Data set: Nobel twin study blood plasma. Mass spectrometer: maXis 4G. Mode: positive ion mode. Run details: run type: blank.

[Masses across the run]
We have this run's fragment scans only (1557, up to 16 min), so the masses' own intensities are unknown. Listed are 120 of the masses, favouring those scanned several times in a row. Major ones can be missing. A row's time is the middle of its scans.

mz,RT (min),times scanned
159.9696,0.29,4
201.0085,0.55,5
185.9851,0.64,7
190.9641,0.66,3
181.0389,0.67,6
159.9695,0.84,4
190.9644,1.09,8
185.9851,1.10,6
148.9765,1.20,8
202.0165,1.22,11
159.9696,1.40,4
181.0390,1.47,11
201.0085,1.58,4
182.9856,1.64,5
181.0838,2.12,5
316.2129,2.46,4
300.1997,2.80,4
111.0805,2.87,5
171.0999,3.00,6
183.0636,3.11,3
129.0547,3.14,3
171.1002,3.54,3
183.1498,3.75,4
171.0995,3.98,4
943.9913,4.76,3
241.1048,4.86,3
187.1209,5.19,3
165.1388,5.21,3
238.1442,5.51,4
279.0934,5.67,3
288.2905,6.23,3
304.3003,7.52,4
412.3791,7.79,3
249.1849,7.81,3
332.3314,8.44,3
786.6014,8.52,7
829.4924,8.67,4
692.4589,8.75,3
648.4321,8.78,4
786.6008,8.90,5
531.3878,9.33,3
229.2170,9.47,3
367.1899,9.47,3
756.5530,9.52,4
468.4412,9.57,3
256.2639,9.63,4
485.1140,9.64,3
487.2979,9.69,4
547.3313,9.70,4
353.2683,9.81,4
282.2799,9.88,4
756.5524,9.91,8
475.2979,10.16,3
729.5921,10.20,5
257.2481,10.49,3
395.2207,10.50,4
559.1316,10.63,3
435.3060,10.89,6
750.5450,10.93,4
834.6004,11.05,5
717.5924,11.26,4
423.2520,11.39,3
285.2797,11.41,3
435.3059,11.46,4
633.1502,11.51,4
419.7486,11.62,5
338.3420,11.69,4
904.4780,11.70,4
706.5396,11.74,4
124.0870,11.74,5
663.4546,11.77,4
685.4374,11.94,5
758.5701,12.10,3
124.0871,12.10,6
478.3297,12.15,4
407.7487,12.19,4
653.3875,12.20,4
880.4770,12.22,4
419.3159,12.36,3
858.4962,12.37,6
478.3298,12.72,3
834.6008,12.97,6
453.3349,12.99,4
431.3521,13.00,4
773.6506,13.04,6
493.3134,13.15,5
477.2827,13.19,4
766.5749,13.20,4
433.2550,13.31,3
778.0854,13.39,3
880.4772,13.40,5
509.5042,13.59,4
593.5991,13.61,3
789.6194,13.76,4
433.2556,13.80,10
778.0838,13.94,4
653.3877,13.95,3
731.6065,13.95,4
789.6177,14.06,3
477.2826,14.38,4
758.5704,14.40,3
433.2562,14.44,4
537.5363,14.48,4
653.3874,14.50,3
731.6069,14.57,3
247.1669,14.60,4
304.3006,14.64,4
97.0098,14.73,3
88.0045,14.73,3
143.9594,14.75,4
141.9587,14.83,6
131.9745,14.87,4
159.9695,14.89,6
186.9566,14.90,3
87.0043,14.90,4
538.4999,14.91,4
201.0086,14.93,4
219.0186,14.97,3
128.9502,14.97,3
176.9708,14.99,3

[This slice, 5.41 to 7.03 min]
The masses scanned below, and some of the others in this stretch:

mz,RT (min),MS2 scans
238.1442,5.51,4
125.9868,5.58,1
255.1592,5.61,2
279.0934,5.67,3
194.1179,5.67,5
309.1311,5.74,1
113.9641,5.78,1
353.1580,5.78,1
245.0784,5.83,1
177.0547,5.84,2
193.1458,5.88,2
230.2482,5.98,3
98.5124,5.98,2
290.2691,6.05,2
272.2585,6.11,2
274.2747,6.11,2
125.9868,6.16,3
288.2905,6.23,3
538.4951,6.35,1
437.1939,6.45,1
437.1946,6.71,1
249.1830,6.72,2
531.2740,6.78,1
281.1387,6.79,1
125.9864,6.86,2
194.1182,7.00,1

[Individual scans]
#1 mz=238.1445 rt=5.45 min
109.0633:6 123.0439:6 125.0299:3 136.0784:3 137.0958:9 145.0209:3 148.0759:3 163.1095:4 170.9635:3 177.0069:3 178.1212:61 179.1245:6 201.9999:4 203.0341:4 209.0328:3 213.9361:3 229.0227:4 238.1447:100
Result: Ion formula C13H20NO3+; adduct and structure open. A better scan would help confirm this.

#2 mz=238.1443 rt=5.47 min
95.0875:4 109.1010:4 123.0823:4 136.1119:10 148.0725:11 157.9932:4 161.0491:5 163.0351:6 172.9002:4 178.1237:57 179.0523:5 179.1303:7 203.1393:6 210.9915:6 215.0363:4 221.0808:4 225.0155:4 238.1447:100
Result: Losses from the precursor: C2H4O2 to 178.1237. Best ion formula, uncertain: C13H20NO3+.

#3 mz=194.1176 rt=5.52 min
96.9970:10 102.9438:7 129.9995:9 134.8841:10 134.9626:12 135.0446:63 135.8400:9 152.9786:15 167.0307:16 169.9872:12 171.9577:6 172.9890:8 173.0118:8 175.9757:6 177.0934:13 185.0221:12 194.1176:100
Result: Losses from the precursor: C3H9N to 135.0446. Best ion formula, uncertain: C11H16NO2+.

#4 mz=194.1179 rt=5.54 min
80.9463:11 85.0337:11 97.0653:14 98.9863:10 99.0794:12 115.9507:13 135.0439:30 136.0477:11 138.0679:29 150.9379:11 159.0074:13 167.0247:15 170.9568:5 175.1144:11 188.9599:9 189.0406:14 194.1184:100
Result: Losses from the precursor: C3H9N to 135.0439. Best ion formula, uncertain: C11H16NO2+.

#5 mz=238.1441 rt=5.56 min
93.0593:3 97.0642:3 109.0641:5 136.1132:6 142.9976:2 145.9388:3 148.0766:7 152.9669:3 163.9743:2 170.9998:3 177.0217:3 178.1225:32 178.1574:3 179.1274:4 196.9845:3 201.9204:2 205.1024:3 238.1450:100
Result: Losses from the precursor: C2H4O2 to 178.1225. Best ion formula, uncertain: C13H20NO3+.

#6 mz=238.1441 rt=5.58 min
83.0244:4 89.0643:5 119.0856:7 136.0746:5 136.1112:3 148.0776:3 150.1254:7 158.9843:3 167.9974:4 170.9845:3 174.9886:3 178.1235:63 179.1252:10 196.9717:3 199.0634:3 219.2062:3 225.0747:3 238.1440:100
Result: Losses from the precursor: C2H4O2 to 178.1235. Best ion formula, uncertain: C13H20NO3+.

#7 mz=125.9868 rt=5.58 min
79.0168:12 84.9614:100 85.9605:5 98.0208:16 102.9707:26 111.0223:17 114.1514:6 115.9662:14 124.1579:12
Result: Best ion formula, uncertain: C3H6Cl2N+. A better scan would help confirm this.

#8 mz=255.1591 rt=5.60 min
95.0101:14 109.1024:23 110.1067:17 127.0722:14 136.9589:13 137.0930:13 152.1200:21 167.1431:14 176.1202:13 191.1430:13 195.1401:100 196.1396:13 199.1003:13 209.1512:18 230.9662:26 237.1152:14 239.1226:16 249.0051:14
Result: Losses from the precursor: CH2O2 + H2O to 191.1430. Best ion formula, uncertain: C14H23O4+. Much of the strong signal is not assigned to this ion.

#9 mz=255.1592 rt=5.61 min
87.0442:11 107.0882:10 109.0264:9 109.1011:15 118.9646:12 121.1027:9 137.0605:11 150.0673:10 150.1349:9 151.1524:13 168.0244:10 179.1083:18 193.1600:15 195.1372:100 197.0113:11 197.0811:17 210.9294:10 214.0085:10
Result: Losses from the precursor: C2H4O2 to 195.1372, C6H10O4 to 109.1011. Best ion formula, uncertain: C14H23O4+.

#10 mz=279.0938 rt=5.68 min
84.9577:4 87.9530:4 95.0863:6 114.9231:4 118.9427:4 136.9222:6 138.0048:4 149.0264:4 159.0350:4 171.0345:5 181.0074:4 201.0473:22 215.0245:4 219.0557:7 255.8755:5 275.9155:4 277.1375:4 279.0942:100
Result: Losses from the precursor: C6H6 to 201.0473. Tentatively Triphenylphosphine oxide, O=P(c1ccccc1)(c1ccccc1)c1ccccc1 (C18H15OP, [M+H]+).

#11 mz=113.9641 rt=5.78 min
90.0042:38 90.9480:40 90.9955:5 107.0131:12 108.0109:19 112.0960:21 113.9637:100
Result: Reads as inorganic or metal-containing ion. A better scan would help confirm this.

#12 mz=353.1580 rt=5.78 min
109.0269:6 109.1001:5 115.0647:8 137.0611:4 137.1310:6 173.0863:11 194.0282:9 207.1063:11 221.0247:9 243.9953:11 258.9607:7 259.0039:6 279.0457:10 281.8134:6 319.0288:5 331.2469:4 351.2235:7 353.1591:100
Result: Best ion formula, uncertain: C16H26NaO7+. This ion alone may not settle the call.

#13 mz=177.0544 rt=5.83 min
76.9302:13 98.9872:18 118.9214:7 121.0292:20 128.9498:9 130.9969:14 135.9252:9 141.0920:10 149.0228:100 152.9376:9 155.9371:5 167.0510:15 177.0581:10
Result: Losses from the precursor: C2H4 to 149.0228. Likely formula C10H8O3 ([M+H]+, ion C10H9O3+).
Ranked candidates: 11% spiro[1,3-benzodioxine-2,1'-cyclopropane]-4-one, O=C1OC2(CC2)Oc2ccccc21 as [M+H]+; 7% 4-oxo-2,3-dihydrochromene-2-carbaldehyde, O=CC1CC(=O)c2ccccc2O1 as [M+H]+; 6% Monoethyl phthalate, CCOC(=O)c1ccccc1C(=O)O as [M+H-H2O]+; 76% something else

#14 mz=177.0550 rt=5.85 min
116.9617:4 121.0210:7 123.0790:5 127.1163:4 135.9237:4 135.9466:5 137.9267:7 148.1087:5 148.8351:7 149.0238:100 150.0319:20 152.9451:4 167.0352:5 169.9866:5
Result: Losses from the precursor: C2H4 to 149.0238. Ion formula C10H9O3+; adduct and structure open. A better scan would help confirm this.
Ranked candidates for C10H10O4 [M+H-H2O]+: 32% Monoethyl phthalate, CCOC(=O)c1ccccc1C(=O)O; 68% something else

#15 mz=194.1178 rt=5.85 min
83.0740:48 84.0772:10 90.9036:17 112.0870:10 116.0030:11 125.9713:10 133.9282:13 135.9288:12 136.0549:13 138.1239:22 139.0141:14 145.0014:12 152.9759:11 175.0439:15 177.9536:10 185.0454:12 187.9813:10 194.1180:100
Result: Best ion formula, uncertain: C11H16NO2+. A better scan would help confirm this.

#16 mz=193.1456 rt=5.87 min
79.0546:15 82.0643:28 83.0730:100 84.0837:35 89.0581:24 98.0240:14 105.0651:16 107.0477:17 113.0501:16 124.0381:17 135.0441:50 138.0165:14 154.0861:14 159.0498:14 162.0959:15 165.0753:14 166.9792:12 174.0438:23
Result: No confident match or formula.

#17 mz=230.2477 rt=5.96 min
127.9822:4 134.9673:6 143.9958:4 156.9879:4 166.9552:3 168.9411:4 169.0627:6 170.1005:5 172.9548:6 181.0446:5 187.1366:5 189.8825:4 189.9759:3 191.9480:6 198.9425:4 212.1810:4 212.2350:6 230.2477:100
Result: Best ion formula, uncertain: C14H32NO+.

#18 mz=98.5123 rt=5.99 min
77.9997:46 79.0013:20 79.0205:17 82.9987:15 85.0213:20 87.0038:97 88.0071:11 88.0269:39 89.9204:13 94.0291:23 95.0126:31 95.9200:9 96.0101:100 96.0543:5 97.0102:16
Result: Unknown.

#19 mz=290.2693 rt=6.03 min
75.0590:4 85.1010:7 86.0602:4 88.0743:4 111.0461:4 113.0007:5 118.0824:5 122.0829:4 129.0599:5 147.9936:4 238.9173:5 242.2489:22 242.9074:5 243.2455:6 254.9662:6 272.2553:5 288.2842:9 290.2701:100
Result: Best ion formula, uncertain: C16H36NO3+.

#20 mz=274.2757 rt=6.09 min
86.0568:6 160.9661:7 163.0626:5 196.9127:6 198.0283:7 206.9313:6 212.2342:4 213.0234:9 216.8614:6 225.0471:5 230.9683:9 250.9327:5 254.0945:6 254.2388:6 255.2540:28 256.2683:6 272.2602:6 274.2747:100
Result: Best ion formula, uncertain: C16H36NO2+. A better scan would help confirm this.

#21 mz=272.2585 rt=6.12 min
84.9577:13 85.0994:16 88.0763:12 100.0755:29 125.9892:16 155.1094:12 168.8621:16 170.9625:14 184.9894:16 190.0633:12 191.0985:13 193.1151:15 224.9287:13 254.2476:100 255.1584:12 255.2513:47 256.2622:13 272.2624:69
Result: Losses from the precursor: H2O to 254.2476.

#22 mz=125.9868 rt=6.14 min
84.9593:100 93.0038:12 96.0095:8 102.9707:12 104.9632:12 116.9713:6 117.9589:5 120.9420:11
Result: Reads as inorganic or metal-containing ion.

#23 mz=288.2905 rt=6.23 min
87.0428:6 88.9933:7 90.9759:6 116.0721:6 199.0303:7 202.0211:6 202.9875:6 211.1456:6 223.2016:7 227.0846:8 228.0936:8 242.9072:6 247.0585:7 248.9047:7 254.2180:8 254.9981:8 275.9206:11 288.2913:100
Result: Best ion formula, uncertain: C17H38NO2+.

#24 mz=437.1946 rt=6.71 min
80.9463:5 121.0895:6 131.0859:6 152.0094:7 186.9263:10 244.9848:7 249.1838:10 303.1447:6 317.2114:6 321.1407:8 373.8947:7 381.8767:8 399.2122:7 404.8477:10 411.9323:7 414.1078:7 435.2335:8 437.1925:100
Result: Best ion formula, uncertain: C24H30NaO6+. A better scan would help confirm this.

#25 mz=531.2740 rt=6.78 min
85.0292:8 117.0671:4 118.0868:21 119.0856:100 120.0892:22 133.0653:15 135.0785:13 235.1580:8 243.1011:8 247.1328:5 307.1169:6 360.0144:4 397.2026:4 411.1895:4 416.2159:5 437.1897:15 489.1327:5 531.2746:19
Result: No annotation.

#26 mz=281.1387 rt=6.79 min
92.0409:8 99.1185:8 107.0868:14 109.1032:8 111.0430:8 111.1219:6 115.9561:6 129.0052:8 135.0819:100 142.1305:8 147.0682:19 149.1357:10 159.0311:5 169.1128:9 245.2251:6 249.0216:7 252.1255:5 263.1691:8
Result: Ion formula C15H21O5+; adduct and structure open. A better scan would help confirm this.

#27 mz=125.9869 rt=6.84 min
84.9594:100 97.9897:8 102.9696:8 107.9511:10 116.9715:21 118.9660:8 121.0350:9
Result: Reads as inorganic or metal-containing ion.

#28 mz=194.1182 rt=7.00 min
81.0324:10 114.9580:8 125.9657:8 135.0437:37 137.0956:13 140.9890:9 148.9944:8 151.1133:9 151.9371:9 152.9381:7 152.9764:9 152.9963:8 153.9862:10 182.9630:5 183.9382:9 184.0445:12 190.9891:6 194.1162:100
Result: Losses from the precursor: HNCO to 151.1133, C3H9N to 135.0437. Best ion formula, uncertain: C11H16NO2+. A better scan would help confirm this.

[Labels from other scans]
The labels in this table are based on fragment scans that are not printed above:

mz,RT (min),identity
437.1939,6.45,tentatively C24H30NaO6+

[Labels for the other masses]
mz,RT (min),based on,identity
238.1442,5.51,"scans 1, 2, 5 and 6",probably C13H20NO3+
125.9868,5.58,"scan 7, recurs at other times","tentatively C3H6Cl2N+ (perhaps background, or a peak's tail)"
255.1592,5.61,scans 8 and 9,tentatively C14H23O4+ (the spectrum may be mixed)
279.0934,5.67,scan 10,"tentatively Triphenylphosphine oxide, C18H15OP [M+H]+, usually a lab contaminant"
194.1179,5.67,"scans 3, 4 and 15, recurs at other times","tentatively C11H16NO2+ (perhaps background, or a peak's tail)"
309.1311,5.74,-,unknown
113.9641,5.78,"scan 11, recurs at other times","probably an inorganic or metal-containing ion (perhaps background, or a peak's tail)"
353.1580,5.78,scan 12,tentatively C16H26NaO7+
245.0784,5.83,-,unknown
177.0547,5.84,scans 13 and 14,probably C10H8O3 [M+H]+
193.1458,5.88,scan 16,unknown
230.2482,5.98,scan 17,tentatively C14H32NO+
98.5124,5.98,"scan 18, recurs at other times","unknown (perhaps background, or a peak's tail)"
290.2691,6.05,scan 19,tentatively C16H36NO3+
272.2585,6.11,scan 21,unknown
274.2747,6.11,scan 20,tentatively C16H36NO2+
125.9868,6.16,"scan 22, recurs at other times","probably an inorganic or metal-containing ion (perhaps background, or a peak's tail)"
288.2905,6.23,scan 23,tentatively C17H38NO2+
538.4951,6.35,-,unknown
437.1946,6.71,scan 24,tentatively C24H30NaO6+
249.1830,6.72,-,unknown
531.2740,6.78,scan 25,unknown
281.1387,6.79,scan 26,probably C15H21O5+
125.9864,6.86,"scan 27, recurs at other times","probably an inorganic or metal-containing ion (perhaps background, or a peak's tail)"
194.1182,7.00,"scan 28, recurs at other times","tentatively C11H16NO2+ (perhaps background, or a peak's tail)"